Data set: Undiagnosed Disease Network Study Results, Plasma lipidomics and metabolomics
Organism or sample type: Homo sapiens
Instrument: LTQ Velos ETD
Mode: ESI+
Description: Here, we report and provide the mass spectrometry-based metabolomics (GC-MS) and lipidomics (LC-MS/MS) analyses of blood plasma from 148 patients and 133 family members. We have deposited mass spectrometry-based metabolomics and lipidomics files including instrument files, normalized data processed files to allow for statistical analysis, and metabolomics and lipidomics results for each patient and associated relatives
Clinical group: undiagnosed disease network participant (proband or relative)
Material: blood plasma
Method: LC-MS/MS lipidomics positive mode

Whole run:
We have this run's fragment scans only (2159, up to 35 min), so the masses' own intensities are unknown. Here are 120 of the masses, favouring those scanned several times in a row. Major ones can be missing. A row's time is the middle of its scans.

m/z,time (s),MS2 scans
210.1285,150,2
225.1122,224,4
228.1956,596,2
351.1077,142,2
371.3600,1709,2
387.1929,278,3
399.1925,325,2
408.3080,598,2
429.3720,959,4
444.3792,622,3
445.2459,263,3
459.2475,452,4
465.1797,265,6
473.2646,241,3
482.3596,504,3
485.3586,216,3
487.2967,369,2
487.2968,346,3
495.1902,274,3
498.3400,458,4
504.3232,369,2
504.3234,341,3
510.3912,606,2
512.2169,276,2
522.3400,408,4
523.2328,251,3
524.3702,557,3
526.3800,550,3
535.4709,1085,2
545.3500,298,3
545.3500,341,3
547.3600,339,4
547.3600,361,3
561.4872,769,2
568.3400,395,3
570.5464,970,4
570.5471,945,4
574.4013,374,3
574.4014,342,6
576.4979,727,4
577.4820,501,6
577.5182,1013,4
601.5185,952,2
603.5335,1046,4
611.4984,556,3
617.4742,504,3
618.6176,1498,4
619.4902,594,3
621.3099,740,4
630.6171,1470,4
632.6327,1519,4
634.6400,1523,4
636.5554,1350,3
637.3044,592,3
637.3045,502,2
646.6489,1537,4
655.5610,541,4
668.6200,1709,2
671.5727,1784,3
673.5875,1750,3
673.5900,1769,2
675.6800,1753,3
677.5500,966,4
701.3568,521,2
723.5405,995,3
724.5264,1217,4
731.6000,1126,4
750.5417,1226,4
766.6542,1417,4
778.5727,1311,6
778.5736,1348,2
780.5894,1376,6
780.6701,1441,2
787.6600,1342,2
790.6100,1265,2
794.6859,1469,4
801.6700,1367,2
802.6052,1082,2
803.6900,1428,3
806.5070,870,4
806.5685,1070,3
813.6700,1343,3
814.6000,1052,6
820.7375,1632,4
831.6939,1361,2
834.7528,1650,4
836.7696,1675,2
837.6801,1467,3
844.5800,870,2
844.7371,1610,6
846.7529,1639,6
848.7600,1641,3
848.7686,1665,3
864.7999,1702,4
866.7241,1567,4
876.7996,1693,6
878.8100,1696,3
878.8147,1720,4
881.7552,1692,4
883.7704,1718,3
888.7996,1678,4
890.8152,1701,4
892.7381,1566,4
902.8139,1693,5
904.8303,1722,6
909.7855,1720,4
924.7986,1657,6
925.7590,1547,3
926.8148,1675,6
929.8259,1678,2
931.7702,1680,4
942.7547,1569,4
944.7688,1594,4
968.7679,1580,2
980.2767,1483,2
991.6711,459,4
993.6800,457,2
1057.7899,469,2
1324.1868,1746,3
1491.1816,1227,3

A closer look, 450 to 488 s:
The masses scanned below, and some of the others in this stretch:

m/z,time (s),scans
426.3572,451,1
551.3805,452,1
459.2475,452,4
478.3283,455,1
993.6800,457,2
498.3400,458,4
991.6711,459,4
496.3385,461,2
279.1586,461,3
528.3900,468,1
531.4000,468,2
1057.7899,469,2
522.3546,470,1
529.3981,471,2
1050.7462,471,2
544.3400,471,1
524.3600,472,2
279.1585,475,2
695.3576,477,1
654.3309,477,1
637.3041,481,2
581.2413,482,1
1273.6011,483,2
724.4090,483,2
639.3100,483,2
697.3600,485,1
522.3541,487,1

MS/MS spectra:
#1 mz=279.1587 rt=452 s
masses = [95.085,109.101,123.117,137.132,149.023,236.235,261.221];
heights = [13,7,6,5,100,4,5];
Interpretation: [M+H]+ of C16H22O4; a weak lead is Dibutyl phthalate, CCCCOC(=O)c1ccccc1C(=O)OCCCC or something close to it. Likely class: Benzene and substituted derivatives.
Peaks:
  m/z 149.023 C8H5O3+
  m/z 137.132 C10H17+
  m/z 123.117 C9H15+
  m/z 109.101 C8H13+
  m/z 95.085 C7H11+

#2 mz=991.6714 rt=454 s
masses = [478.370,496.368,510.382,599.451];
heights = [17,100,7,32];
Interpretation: Composition C48H101N2O14P2+; not identified further. A better scan would help confirm this.
Peaks:
  m/z 599.451 C34H63O8+
  m/z 510.382 C26H58NO4P2+
  m/z 496.368 C25H56NO4P2+

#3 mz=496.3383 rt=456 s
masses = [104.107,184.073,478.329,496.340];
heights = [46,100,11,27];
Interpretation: Fragments are those of a lysophosphatidylcholine. Mass fits LPC 16:0, C24H50NO7P, as [M+H]+. Branching and the place of the chain on the backbone are not determined.
Peaks:
  m/z 496.340 C24H51NO7P+ precursor
  m/z 478.329 C24H49NO6P+
  m/z 184.073 C5H15NO4P+
  m/z 104.107 C5H14NO+

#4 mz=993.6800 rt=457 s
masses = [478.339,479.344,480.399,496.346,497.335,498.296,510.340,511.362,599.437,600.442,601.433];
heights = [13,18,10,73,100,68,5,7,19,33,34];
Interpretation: Tentative composition C48H101N2O14P2+. What was isolated is the M+2 isotope of that ion.

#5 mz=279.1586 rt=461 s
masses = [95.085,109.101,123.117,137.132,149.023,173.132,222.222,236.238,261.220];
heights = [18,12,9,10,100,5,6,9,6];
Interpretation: Likely formula C16H22O4 ([M+H]+, ion C16H23O4+). Likely class: Benzene and substituted derivatives.
Peaks:
  m/z 173.132 C13H17+
  m/z 149.023 C8H5O3+
  m/z 137.132 C10H17+
  m/z 123.117 C9H15+
  m/z 109.101 C8H13+
  m/z 95.085 C7H11+

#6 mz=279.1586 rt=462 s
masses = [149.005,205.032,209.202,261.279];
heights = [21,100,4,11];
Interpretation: Composition C16H23O4+; not identified further. A better scan would help confirm this. Much of the strong signal is not assigned to this ion.

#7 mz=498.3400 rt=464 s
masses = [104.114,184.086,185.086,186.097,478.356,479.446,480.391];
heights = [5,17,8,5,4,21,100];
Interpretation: Tentative composition C27H48NO7+. A better scan would help confirm this. Much of the strong signal is not assigned to this ion.

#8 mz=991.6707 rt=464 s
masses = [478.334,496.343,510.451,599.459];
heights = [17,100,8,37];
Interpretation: Appears at about the same time as scan 3, and together they fit one molecule, C24H50NO7P, as [M+H]+ there and [2M+H]+ here. So this ion is probably C48H101N2O14P2+.
Peaks:
  m/z 599.459 C31H69O6P2+
  m/z 510.451 C31H60NO4+
  m/z 496.343 C31H46NO4+

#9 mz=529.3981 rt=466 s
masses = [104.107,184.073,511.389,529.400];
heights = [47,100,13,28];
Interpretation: Precursor loses H2O to 511.389. Formula candidates: C32H53N2O4+ 0.81. Top candidate: [M+H]+ of C32H52N2O4. Assuming C32H53N2O4+: assigned product ions: 511.389 C32H51N2O3+, 104.107 C5H14NO+. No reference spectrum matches.

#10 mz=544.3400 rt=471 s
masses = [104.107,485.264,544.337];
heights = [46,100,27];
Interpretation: Tentative composition C28H51NO7P+.

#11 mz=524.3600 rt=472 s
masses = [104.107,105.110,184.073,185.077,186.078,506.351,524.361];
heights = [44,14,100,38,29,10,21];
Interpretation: Tentative composition C26H53NO7P+. Likely class: Glycerophospholipids. What was isolated is the M+2 isotope of that ion.

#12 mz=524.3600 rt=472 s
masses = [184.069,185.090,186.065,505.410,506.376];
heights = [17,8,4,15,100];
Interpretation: Tentative composition C26H53NO7P+. What was isolated is the M+2 isotope of that ion.

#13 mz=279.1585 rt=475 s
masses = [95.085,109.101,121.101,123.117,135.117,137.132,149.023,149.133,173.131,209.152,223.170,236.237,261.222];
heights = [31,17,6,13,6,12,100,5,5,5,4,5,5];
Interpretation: Likely formula C16H22O4 ([M+H]+, ion C16H23O4+).
Peaks:
  m/z 223.170 C14H23O2+
  m/z 149.133 C11H17+
  m/z 149.023 C8H5O3+
  m/z 137.132 C10H17+
  m/z 135.117 C10H15+
  m/z 123.117 C9H15+
  m/z 121.101 C9H13+
  m/z 109.101 C8H13+
  m/z 95.085 C7H11+

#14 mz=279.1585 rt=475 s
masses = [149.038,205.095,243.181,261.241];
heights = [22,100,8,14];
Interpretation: Tentative composition C16H23O4+. A better scan would help confirm this. Much of the strong signal is not assigned to this ion.

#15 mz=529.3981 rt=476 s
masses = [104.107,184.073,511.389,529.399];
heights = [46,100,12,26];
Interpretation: Precursor loses H2O to 511.389. Formula candidates: C32H53N2O4+ 0.80; C25H58N2O7P+ 0.11. Top candidate: [M+H]+ of C32H52N2O4. Assuming C32H53N2O4+: assigned ions: 511.389 C32H51N2O3+, 104.107 C5H14NO+. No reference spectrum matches.

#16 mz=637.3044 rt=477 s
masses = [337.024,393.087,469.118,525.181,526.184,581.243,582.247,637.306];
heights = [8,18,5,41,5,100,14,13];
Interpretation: Tentative composition C33H51O8P2+.
Peaks:
  m/z 637.306 C33H51O8P2+ precursor
  m/z 581.243 C29H43O8P2+
  m/z 525.181 C25H35O8P2+
  m/z 469.118 C21H27O8P2+
  m/z 393.087 C15H23O8P2+
  m/z 337.024 C11H15O8P2+
Possible structures for C33H50O8P2 [M+H]+ (probability):
  47% CC(C)(C)c1ccc(OP2(=O)OCC3(CO2)COP(=O)(Oc2ccc(C(C)(C)C)cc2C(C)(C)C)OC3)c(C(C)(C)C)c1
  53% other

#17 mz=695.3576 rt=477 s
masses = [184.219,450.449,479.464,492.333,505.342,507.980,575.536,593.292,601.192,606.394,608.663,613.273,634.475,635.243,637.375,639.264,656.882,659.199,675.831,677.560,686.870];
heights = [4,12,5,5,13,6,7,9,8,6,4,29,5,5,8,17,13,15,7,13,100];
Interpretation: Tentative composition C35H57N2O8P2+. Another ion of the same compound would help confirm this. Much of the strong signal is not assigned to this ion.

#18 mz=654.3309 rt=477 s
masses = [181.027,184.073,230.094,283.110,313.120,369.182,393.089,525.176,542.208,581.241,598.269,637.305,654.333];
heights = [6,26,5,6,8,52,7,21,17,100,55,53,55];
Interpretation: Tentative composition C33H54NO8P2+. A better scan would help confirm this.
Peaks:
  m/z 654.333 C33H54NO8P2+ precursor
  m/z 637.305 C33H51O8P2+
  m/z 598.269 C29H46NO8P2+
  m/z 581.241 C29H43O8P2+
  m/z 542.208 C25H38NO8P2+
  m/z 369.182 C19H30O5P+
  m/z 313.120 C15H22O5P+
  m/z 283.110 C14H20O4P+
  m/z 230.094 C10H17NO3P+
  m/z 184.073 C5H15NO4P+

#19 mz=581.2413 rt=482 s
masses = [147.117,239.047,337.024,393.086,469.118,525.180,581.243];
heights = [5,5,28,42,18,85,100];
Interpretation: Precursor loses C4H8 to 525.180. By mass alone: 147.117 C11H15+. Formula candidates: C23H42NaO15+ 0.30; C29H43O8P2+ 0.17. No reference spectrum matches.

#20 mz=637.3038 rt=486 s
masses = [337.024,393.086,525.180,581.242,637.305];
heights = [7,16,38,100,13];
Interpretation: Tentative composition C33H51O8P2+. Another ion of the same compound would help confirm this.
Peaks:
  m/z 637.305 C33H51O8P2+ precursor
  m/z 581.242 C29H43O8P2+
  m/z 525.180 C25H35O8P2+
  m/z 393.086 C15H23O8P2+
  m/z 337.024 C11H15O8P2+

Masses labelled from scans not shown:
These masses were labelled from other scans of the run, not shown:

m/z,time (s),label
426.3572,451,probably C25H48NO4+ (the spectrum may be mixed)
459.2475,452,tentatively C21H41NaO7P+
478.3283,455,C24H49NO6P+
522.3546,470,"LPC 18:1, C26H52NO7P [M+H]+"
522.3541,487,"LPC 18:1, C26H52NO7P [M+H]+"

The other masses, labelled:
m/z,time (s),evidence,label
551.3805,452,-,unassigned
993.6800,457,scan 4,perhaps an isotope peak of C48H101N2O14P2+
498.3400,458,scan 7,tentatively C27H48NO7+ (the spectrum may be mixed)
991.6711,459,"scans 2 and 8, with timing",probably [2M+H]+ of the molecule that gives 496.3385 (LPC 16:0)
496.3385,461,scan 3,"LPC 16:0, C24H50NO7P [M+H]+"
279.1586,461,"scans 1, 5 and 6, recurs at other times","tentatively Dibutyl phthalate or an isomer, C16H22O4 [M+H]+, usually a lab contaminant (perhaps background, or a peak's tail)"
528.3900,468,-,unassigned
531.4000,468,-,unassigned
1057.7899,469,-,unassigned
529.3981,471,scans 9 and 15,unassigned
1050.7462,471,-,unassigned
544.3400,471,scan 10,tentatively C28H51NO7P+
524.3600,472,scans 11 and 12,perhaps an isotope peak of C26H53NO7P+
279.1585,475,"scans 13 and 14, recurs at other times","probably C16H22O4 [M+H]+ (perhaps background, or a peak's tail)"
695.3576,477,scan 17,tentatively C35H57N2O8P2+ (the spectrum may be mixed)
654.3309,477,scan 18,tentatively C33H54NO8P2+
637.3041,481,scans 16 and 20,tentatively C33H51O8P2+
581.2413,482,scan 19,unassigned
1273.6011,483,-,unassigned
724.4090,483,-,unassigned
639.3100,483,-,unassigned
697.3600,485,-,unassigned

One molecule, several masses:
- At 461 s, 2 masses probably come from one molecule, LPC 16:0 (C24H50NO7P): 496.3385 [M+H]+ and 991.6711 [2M+H]+.